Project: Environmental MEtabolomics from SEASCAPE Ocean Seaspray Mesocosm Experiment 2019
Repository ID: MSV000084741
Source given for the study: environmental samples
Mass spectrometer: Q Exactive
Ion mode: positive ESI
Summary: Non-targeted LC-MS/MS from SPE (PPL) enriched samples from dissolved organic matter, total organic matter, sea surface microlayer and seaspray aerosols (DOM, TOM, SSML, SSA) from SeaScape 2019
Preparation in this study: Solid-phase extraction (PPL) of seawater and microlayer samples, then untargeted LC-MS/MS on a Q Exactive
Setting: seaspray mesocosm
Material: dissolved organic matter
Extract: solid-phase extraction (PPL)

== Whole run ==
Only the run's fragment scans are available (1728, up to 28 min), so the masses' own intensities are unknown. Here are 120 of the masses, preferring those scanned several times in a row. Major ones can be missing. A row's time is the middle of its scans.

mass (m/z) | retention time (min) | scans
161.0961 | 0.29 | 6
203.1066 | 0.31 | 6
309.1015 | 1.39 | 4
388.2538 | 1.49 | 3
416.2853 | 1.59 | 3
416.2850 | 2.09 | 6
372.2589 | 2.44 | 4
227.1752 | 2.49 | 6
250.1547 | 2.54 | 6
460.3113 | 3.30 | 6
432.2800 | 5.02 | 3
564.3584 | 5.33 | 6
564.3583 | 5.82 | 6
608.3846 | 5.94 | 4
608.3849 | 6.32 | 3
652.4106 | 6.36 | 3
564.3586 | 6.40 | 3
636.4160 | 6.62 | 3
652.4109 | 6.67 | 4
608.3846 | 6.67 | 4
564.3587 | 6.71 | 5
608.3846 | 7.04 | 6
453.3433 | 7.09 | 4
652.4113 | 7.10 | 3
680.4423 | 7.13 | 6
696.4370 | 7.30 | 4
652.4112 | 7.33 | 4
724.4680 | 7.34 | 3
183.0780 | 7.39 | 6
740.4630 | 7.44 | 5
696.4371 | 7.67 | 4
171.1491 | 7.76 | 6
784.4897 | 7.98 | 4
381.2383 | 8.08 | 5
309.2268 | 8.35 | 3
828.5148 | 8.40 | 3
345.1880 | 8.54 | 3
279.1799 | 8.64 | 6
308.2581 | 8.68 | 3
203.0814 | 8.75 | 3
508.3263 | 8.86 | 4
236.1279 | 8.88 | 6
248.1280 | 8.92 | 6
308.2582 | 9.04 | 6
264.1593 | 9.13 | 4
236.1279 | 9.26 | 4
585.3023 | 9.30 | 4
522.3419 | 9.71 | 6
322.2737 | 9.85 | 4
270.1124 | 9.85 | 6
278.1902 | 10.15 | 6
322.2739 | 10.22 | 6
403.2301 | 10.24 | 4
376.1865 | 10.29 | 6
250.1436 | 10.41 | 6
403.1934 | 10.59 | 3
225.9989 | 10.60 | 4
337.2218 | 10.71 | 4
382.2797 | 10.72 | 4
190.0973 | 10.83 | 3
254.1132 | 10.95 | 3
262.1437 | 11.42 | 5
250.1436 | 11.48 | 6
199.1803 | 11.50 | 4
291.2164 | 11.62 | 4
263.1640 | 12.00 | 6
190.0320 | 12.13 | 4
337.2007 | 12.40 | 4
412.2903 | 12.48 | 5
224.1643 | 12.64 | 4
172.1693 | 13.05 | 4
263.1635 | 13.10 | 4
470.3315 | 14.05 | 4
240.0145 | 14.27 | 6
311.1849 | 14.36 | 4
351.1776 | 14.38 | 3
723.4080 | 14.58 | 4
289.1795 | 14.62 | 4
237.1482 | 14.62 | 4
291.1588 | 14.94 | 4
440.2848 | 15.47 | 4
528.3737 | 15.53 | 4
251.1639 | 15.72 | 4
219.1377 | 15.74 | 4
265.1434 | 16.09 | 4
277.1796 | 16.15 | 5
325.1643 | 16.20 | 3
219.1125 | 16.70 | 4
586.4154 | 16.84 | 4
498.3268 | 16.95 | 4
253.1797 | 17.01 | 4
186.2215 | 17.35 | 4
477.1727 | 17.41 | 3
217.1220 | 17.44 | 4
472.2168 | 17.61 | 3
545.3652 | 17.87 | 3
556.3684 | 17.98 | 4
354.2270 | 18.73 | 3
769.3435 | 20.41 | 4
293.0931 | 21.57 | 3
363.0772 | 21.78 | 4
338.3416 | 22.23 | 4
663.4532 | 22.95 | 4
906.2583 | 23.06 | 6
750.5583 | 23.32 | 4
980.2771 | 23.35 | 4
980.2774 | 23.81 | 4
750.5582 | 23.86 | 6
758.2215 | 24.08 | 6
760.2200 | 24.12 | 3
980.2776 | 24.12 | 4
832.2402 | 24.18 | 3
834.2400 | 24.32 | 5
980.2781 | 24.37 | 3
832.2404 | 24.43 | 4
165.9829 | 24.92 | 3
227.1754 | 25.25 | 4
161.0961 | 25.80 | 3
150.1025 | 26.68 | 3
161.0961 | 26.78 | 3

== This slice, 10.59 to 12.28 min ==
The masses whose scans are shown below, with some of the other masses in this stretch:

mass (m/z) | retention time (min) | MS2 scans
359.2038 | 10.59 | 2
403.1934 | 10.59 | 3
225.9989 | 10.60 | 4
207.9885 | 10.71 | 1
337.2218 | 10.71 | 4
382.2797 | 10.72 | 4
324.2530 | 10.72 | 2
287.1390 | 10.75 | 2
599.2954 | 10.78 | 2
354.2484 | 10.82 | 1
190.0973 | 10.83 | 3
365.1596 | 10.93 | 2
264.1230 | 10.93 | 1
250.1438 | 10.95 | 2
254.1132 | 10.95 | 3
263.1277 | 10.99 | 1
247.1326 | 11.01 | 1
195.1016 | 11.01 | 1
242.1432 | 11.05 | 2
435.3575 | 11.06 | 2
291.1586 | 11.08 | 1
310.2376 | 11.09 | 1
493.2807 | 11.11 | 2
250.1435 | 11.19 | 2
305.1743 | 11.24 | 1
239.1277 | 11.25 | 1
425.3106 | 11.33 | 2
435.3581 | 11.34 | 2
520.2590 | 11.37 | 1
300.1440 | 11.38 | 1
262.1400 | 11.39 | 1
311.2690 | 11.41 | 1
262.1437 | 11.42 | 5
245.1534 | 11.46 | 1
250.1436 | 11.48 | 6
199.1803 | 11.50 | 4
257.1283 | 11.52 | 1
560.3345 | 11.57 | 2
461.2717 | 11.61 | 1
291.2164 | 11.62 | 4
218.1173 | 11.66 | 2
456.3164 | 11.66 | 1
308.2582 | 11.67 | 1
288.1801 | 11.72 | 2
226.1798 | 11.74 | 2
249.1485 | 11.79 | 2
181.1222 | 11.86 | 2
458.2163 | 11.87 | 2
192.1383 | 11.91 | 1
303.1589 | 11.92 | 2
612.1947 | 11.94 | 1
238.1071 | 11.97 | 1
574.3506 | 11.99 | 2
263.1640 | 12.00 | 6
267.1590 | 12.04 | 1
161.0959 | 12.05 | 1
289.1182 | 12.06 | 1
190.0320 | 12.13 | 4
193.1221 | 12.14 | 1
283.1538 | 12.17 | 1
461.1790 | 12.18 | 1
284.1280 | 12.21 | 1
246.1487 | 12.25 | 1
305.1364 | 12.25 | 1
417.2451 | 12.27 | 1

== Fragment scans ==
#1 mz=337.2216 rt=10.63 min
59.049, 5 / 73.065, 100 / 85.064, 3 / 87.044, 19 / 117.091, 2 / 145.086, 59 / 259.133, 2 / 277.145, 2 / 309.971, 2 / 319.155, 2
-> Best ion formula, uncertain: C16H33O7+. Confidence 0.51.
Peaks:
59.049 = C3H7O+
73.065 = C4H9O+
87.044 = C4H7O2+
145.086 = C7H13O3+

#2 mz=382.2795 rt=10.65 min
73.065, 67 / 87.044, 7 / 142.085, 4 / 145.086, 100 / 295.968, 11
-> Likely formula C18H36O7 ([M+NH4]+, ion C18H40NO7+). Confidence 0.82.
Peaks:
73.065 = C4H9O+
87.044 = C4H7O2+
145.086 = C7H13O3+

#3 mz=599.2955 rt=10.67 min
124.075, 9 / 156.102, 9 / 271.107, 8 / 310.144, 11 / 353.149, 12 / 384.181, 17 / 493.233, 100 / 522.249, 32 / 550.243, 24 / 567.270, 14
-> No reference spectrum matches. No formula scored well. Neutral losses: CH4O to 567.270. Fragments with one fitting formula: 156.102 C8H14NO2+, 124.075 C7H10NO+.

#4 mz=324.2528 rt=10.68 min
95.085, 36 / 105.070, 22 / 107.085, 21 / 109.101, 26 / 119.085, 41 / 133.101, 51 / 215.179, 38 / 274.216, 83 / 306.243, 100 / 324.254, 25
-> The ion is C19H34NO3+. Confidence 0.99.
Peaks:
95.085 = C7H11+
105.070 = C8H9+
107.085 = C8H11+
109.101 = C8H13+
119.085 = C9H11+
133.101 = C10H13+
215.179 = C16H23+
274.216 = C18H28NO+
306.243 = C19H32NO2+ loss of H2O
324.254 = precursor

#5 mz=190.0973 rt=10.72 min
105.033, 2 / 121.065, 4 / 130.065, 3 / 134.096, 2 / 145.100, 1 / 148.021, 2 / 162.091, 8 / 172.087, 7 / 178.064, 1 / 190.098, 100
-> The ion is C10H12N3O+. Confidence 1.00.
Peaks:
105.033 = C7H5O+ loss of C3H7N3
121.065 = C8H9O+ loss of C2H3N3
130.065 = C9H8N+ loss of CH4N2O
134.096 = C9H12N+ loss of CN2O
172.087 = C10H10N3+ loss of H2O
190.098 = precursor

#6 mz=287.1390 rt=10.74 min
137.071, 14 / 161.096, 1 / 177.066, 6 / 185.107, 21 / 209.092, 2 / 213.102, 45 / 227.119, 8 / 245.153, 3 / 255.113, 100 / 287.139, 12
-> Likely formula C16H18N2O3 ([M+H]+, ion C16H19N2O3+). Confidence 0.98.
Peaks:
137.071 = C7H9N2O+
177.066 = C9H9N2O2+
185.107 = C12H13N2+
213.102 = C13H13N2O+ loss of C3H6O2
255.113 = C15H15N2O2+ loss of CH4O
287.139 = precursor

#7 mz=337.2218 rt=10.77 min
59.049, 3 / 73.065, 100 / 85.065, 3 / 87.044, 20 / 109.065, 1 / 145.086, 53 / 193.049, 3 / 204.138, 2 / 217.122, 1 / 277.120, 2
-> Best ion formula, uncertain: C16H33O7+. Confidence 0.51.
Peaks:
73.065 = C4H9O+
87.044 = C4H7O2+
145.086 = C7H13O3+

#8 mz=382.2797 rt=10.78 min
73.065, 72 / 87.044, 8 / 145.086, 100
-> Likely formula C18H36O7 ([M+NH4]+, ion C18H40NO7+). Confidence 0.82.
Peaks:
73.065 = C4H9O+
87.044 = C4H7O2+
145.086 = C7H13O3+

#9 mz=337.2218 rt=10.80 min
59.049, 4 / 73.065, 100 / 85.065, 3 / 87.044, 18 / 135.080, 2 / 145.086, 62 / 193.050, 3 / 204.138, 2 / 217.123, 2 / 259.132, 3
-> Best ion formula, uncertain: C16H33O7+. Confidence 0.51.
Peaks:
73.065 = C4H9O+
87.044 = C4H7O2+
145.086 = C7H13O3+

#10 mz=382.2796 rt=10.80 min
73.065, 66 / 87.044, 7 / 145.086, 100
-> Likely formula C18H36O7 ([M+NH4]+, ion C18H40NO7+). Confidence 0.82.
Peaks:
73.065 = C4H9O+
87.044 = C4H7O2+
145.086 = C7H13O3+

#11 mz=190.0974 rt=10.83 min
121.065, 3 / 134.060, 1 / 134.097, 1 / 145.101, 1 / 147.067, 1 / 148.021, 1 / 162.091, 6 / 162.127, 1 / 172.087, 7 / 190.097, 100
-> The ion is C10H12N3O+. Confidence 1.00.
Peaks:
121.065 = C8H9O+ loss of C2H3N3
134.060 = C8H8NO+ loss of C2H4N2
134.097 = C9H12N+ loss of CN2O
147.067 = C9H9NO+•
172.087 = C10H10N3+ loss of H2O
190.097 = precursor

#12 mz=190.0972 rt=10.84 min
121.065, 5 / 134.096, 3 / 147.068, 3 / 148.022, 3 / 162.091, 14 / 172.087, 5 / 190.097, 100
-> The ion is C10H12N3O+.

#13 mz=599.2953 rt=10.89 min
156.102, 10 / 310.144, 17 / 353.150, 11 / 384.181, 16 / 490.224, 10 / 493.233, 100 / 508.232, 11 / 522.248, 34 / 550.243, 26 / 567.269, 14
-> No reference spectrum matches. No formula scored well. Neutral losses: CH4O to 567.269, C3H9NO2 to 508.232. Fragments with one fitting formula: 156.102 C8H14NO2+.

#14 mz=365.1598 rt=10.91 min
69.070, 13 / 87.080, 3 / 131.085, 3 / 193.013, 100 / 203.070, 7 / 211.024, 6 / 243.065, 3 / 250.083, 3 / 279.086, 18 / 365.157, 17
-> Best ion formula, uncertain: C19H25O7+. Confidence 0.83.
Peaks:
69.070 = C5H9+
193.013 = C9H5O5+
203.070 = C12H11O3+
211.024 = C9H7O6+
279.086 = C14H15O6+ loss of C5H10O
365.157 = precursor

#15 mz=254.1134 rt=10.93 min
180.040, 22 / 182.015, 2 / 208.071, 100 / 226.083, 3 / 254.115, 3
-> Likely formula C11H15N3O4 ([M+H]+, ion C11H16N3O4+). Confidence 0.75.
Chance of each structure for C11H15N3O4 [M+H]+:
0.06 diethyl 2-[(1H-pyrazol-5-ylamino)methylidene]propanedioate, CCOC(=O)C(=CNc1ccn[nH]1)C(=O)OCC
0.05 diethyl 2,6-diaminopyridine-3,5-dicarboxylate, CCOC(=O)c1cc(C(=O)OCC)c(N)nc1N
0.89 not listed
Peaks:
180.040 = C7H6N3O3+ loss of C4H10O
208.071 = C9H10N3O3+ loss of C2H6O
254.115 = precursor

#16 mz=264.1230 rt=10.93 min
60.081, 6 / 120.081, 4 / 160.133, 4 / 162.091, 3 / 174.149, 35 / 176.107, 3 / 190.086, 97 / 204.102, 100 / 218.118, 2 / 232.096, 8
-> Likely formula C14H17NO4 ([M+H]+, ion C14H18NO4+). Confidence 0.73.
Peaks:
60.081 = C3H10N+
120.081 = C8H10N+
190.086 = C11H12NO2+ loss of C3H6O2
204.102 = C12H14NO2+ loss of C2H4O2
232.096 = C13H14NO3+ loss of CH4O

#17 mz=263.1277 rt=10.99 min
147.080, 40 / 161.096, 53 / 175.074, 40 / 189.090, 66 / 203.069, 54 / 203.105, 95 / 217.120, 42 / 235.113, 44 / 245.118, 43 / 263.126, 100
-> The ion is C15H19O4+. Confidence 1.00.
Peaks:
147.080 = C10H11O+
161.096 = C11H13O+
175.074 = C11H11O2+ loss of C4H8O2
189.090 = C12H13O2+ loss of C3H6O2
203.069 = C12H11O3+ loss of C3H8O
203.105 = C13H15O2+ loss of C2H4O2
245.118 = C15H17O3+ loss of H2O
263.126 = precursor

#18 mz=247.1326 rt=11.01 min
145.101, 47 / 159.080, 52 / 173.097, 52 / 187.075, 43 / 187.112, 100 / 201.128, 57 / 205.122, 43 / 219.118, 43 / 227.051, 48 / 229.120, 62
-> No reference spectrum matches. No formula scored well. Neutral losses: C2H2O to 205.122, CH2O2 to 201.128, C2H4O2 to 187.112.

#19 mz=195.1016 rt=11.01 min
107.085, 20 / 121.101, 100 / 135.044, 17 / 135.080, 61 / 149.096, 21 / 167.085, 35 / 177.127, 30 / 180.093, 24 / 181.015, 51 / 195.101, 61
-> Likely formula C11H14O3 ([M+H]+, ion C11H15O3+). Confidence 0.78.
Peaks:
107.085 = C8H11+ loss of C3H4O3
121.101 = C9H13+ loss of C2H2O3
135.044 = C8H7O2+ loss of C3H8O
135.080 = C9H11O+ loss of C2H4O2
149.096 = C10H13O+ loss of CH2O2
195.101 = precursor

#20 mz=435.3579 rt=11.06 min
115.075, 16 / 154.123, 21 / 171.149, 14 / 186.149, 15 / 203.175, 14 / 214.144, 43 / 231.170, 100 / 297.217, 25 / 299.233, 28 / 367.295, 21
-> Best ion formula, uncertain: C26H47N2O3+. Confidence 0.61.
Peaks:
115.075 = C6H11O2+
154.123 = C9H16NO+
171.149 = C9H19N2O+
186.149 = C10H20NO2+
203.175 = C10H23N2O2+
214.144 = C11H20NO3+
231.170 = C11H23N2O3+
297.217 = C16H29N2O3+
299.233 = C16H31N2O3+
367.295 = C21H39N2O3+ loss of C5H8

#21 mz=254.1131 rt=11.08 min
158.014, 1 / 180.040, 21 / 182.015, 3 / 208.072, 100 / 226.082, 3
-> Likely formula C11H15N3O4 ([M+H]+, ion C11H16N3O4+). Confidence 0.75.
Chance of each structure for C11H15N3O4 [M+H]+:
0.06 diethyl 2-[(1H-pyrazol-5-ylamino)methylidene]propanedioate, CCOC(=O)C(=CNc1ccn[nH]1)C(=O)OCC
0.05 diethyl 2,6-diaminopyridine-3,5-dicarboxylate, CCOC(=O)c1cc(C(=O)OCC)c(N)nc1N
0.89 not listed
Peaks:
180.040 = C7H6N3O3+ loss of C4H10O
208.072 = C9H10N3O3+ loss of C2H6O

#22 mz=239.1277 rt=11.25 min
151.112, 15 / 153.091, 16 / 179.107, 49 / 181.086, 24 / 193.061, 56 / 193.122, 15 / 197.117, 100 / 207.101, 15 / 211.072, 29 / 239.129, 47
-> Likely formula C13H18O4 ([M+H]+, ion C13H19O4+). Confidence 0.89.
Peaks:
151.112 = C10H15O+ loss of C3H4O3
153.091 = C9H13O2+ loss of C4H6O2
179.107 = C11H15O2+ loss of C2H4O2
181.086 = C10H13O3+ loss of C3H6O
193.122 = C12H17O2+ loss of CH2O2
197.117 = C11H17O3+ loss of C2H2O
207.101 = C12H15O3+ loss of CH4O
239.129 = precursor

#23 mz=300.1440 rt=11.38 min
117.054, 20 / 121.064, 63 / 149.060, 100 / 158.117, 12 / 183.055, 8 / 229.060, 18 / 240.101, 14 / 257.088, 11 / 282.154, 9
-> The ion is C14H22NO6+. Confidence 0.99.
Peaks:
117.054 = C5H9O3+
121.064 = C8H9O+
149.060 = C9H9O2+
158.117 = C8H16NO2+

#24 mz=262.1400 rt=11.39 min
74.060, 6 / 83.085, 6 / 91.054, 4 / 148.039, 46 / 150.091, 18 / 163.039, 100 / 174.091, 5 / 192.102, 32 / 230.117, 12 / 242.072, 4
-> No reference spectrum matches. No formula scored well. Fragments with one fitting formula: 150.091 C9H12NO+, 83.085 C6H11+, 74.060 C3H8NO+.

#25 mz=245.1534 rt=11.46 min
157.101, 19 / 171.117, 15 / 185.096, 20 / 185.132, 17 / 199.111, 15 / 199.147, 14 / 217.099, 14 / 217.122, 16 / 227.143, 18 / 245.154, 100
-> The ion is C16H21O2+. Confidence 1.00.
Peaks:
157.101 = C12H13+ loss of C4H8O2
171.117 = C13H15+ loss of C3H6O2
185.096 = C13H13O+ loss of C3H8O
185.132 = C14H17+ loss of C2H4O2
199.111 = C14H15O+ loss of C2H6O
199.147 = C15H19+ loss of CH2O2
217.122 = C14H17O2+ loss of C2H4
227.143 = C16H19O+ loss of H2O
245.154 = precursor

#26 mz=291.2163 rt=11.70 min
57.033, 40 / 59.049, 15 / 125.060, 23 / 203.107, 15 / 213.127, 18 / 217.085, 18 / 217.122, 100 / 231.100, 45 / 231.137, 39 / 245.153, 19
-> The ion is C15H31O5+. A better scan would help confirm this.

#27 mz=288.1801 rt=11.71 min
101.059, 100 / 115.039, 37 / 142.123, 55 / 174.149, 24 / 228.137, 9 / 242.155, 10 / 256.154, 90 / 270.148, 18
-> Likely formula C14H25NO5 ([M+H]+, ion C14H26NO5+). Confidence 0.89. Likely class: Fatty Acyls.
Peaks:
101.059 = C5H9O2+
115.039 = C5H7O3+
142.123 = C8H16NO+
174.149 = C9H20NO2+
256.154 = C13H22NO4+ loss of CH4O

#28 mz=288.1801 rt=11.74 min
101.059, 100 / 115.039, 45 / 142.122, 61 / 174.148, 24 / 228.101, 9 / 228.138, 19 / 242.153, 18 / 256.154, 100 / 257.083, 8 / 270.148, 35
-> Likely formula C14H25NO5 ([M+H]+, ion C14H26NO5+). Confidence 0.89. Likely class: Fatty Acyls.
Peaks:
101.059 = C5H9O2+
115.039 = C5H7O3+
142.122 = C8H16NO+
174.148 = C9H20NO2+
256.154 = C13H22NO4+ loss of CH4O

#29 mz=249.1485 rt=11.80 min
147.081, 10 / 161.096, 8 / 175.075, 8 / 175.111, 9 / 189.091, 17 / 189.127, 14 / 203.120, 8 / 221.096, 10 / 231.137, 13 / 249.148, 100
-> Likely formula C15H20O3 ([M+H]+, ion C15H21O3+). Confidence 0.85.
Peaks:
147.081 = C10H11O+
161.096 = C11H13O+ loss of C4H8O2
175.075 = C11H11O2+ loss of C4H10O
175.111 = C12H15O+ loss of C3H6O2
189.091 = C12H13O2+ loss of C3H8O
189.127 = C13H17O+ loss of C2H4O2
231.137 = C15H19O2+ loss of H2O
249.148 = precursor

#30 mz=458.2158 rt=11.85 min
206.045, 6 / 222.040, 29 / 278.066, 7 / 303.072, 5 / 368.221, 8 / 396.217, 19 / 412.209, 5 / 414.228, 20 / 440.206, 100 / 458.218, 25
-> Likely formula C25H31NO7 ([M+H]+, ion C25H32NO7+). Confidence 0.77.
Chance of each structure for C25H31NO7 [M+H]+:
0.34 Thallusin, CC1(C)CCCC2(C)C1CCC1(C)OC(C(=O)O)=C(c3ccc(C(=O)O)nc3C(=O)O)CC12
0.66 not listed
Peaks:
206.045 = C10H8NO4+
222.040 = C10H8NO5+
278.066 = C13H12NO6+
368.221 = C23H30NO3+ loss of C2H2O4
396.217 = C24H30NO4+ loss of CH2O3
414.228 = C24H32NO5+ loss of CO2
440.206 = C25H30NO6+ loss of H2O
458.218 = precursor

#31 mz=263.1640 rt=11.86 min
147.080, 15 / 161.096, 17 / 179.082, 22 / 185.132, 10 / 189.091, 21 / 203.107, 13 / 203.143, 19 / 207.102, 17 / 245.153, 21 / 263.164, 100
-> The ion is C16H23O3+. Confidence 1.00.
Peaks:
147.080 = C10H11O+
161.096 = C11H13O+
185.132 = C14H17+ loss of C2H6O3
189.091 = C12H13O2+ loss of C4H10O
203.107 = C13H15O2+ loss of C3H8O
203.143 = C14H19O+ loss of C2H4O2
207.102 = C12H15O3+ loss of C4H8
245.153 = C16H21O2+ loss of H2O
263.164 = precursor

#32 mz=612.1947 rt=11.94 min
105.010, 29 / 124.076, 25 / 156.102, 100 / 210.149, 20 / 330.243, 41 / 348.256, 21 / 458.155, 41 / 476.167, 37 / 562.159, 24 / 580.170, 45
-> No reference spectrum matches. No formula scored well. Fragments with one fitting formula: 156.102 C8H14NO2+, 124.076 C7H10NO+.

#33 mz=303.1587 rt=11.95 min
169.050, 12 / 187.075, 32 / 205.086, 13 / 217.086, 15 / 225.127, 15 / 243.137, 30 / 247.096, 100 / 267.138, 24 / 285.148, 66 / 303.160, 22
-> The ion is C18H23O4+. Confidence 1.00.
Peaks:
169.050 = C8H9O4+
187.075 = C12H11O2+
205.086 = C12H13O3+ loss of C6H10O
217.086 = C13H13O3+ loss of C5H10O
225.127 = C16H17O+ loss of C2H6O3
243.137 = C16H19O2+ loss of C2H4O2
247.096 = C14H15O4+ loss of C4H8
267.138 = C18H19O2+ loss of 2 H2O
285.148 = C18H21O3+ loss of H2O
303.160 = precursor

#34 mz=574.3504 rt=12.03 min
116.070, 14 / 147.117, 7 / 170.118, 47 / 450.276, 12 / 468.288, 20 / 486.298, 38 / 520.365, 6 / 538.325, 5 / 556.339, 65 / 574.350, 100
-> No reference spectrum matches. No formula scored well. Neutral losses: H2O to 556.339. Fragments with one fitting formula: 170.118 C9H16NO2+, 147.117 C11H15+, 116.070 C5H10NO2+.

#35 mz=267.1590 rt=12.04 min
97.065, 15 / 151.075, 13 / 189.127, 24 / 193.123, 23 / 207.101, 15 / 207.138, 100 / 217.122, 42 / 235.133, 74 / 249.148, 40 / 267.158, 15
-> Likely formula C15H22O4 ([M+H]+, ion C15H23O4+). Confidence 0.81.
Peaks:
97.065 = C6H9O+
151.075 = C9H11O2+
189.127 = C13H17O+ loss of C2H6O3
193.123 = C12H17O2+ loss of C3H6O2
207.101 = C12H15O3+ loss of C3H8O
207.138 = C13H19O2+ loss of C2H4O2
217.122 = C14H17O2+
235.133 = C14H19O3+ loss of CH4O
249.148 = C15H21O3+ loss of H2O
267.158 = precursor

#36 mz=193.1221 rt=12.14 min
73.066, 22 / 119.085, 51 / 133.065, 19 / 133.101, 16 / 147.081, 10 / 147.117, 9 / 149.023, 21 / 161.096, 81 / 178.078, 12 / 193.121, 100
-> The ion is C12H17O2+. Confidence 1.00.
Chance of each structure for C12H16O2 [M+H]+:
0.32 1-[4-(2-methoxypropan-2-yl)phenyl]ethanone, COC(C)(C)c1ccc(C(C)=O)cc1
0.68 not listed
Peaks:
119.085 = C9H11+ loss of C3H6O2
133.065 = C9H9O+ loss of C3H8O
133.101 = C10H13+ loss of C2H4O2
147.081 = C10H11O+ loss of C2H6O
147.117 = C11H15+ loss of CH2O2
161.096 = C11H13O+ loss of CH4O
193.121 = precursor

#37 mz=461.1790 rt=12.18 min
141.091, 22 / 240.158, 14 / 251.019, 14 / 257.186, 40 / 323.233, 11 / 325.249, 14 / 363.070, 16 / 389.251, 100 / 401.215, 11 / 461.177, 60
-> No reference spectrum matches. No formula scored well. Fragments with one fitting formula: 141.091 C8H13O2+.

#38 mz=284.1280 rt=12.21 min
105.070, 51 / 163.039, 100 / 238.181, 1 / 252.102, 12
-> Likely formula C17H17NO3 ([M+H]+, ion C17H18NO3+). Confidence 1.00. Likely class: Benzene and substituted derivatives.
Chance of each structure for C17H17NO3 [M+H]+:
0.30 methyl 2-(2-phenylethylcarbamoyl)benzoate, COC(=O)c1ccccc1C(=O)NCCc1ccccc1
0.04 3-(3,4-dihydroxyphenyl)-N-(2-phenylethyl)prop-2-enamide, O=C(C=Cc1ccc(O)c(O)c1)NCCc1ccccc1
0.04 methyl 4-(2-phenylethylcarbamoyl)benzoate, COC(=O)c1ccc(C(=O)NCCc2ccccc2)cc1
0.62 not listed
Peaks:
105.070 = C8H9+
163.039 = C9H7O3+
252.102 = C16H14NO2+ loss of CH4O

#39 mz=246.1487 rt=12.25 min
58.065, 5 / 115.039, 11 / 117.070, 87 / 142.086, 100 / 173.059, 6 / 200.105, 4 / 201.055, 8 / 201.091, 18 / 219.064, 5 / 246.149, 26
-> The ion is C15H20NO2+. Confidence 0.99.
Peaks:
58.065 = C3H8N+
117.070 = C9H9+
142.086 = C7H12NO2+
173.059 = C11H9O2+ loss of C4H11N
201.091 = C13H13O2+ loss of C2H7N
246.149 = precursor

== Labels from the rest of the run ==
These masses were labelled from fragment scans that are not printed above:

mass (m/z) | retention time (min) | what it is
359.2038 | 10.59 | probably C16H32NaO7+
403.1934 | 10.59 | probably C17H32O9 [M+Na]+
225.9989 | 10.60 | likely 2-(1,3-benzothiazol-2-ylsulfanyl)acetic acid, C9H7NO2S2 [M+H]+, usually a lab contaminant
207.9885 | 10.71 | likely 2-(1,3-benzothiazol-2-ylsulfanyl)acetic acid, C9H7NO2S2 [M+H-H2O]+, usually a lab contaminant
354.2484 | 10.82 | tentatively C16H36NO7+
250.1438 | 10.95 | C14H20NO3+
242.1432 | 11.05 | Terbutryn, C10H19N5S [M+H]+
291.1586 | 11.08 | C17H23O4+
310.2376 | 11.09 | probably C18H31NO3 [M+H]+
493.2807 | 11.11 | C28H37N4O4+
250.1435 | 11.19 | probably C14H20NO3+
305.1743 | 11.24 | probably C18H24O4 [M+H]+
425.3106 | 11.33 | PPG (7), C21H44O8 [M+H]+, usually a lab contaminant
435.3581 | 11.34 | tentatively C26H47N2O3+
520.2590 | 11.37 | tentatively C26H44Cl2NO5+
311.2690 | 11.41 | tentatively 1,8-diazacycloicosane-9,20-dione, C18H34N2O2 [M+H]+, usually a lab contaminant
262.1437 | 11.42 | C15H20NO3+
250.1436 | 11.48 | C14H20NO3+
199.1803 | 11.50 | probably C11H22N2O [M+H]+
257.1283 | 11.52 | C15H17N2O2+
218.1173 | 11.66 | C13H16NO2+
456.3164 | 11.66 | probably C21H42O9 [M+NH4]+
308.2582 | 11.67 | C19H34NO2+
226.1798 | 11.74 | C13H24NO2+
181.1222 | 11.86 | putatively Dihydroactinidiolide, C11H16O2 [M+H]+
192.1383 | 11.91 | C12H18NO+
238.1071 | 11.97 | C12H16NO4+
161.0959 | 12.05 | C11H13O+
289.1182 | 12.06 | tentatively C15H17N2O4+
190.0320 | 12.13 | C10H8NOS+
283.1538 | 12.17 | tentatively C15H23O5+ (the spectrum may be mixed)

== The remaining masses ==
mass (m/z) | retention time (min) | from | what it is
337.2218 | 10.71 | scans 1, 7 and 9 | tentatively C16H33O7+
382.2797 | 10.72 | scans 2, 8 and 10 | probably C18H36O7 [M+NH4]+
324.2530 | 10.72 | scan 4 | C19H34NO3+
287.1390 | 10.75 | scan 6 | probably C16H18N2O3 [M+H]+
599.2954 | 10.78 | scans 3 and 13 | unknown
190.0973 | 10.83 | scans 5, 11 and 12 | C10H12N3O+
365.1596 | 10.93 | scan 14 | tentatively C19H25O7+
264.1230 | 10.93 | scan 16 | probably C14H17NO4 [M+H]+
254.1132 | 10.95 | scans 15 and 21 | probably C11H15N3O4 [M+H]+
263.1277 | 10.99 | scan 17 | C15H19O4+
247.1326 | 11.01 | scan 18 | unknown
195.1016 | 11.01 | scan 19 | probably C11H14O3 [M+H]+
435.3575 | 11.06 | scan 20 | tentatively C26H47N2O3+
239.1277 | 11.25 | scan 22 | probably C13H18O4 [M+H]+
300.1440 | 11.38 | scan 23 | C14H22NO6+
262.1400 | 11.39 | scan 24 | unknown
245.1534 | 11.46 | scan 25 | C16H21O2+
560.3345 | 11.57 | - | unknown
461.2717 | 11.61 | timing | probably [M+Na]+ of the molecule that gives 456.3164 (C21H42O9)
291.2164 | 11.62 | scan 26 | probably C15H31O5+
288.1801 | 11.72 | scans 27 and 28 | probably C14H25NO5 [M+H]+
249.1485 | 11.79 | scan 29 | probably C15H20O3 [M+H]+
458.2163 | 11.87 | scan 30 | probably C25H31NO7 [M+H]+
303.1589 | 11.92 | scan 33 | C18H23O4+
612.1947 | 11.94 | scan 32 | unknown
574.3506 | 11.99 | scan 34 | unknown
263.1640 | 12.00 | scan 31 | C16H23O3+
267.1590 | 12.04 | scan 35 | probably C15H22O4 [M+H]+
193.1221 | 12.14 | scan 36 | C12H17O2+
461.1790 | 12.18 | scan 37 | unknown
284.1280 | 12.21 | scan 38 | probably C17H17NO3 [M+H]+
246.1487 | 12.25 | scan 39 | C15H20NO2+
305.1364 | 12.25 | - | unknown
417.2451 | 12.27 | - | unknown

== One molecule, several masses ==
- At 11.66 min, 2 masses probably come from one molecule, C21H42O9: 456.3164 [M+NH4]+ and 461.2717 [M+Na]+.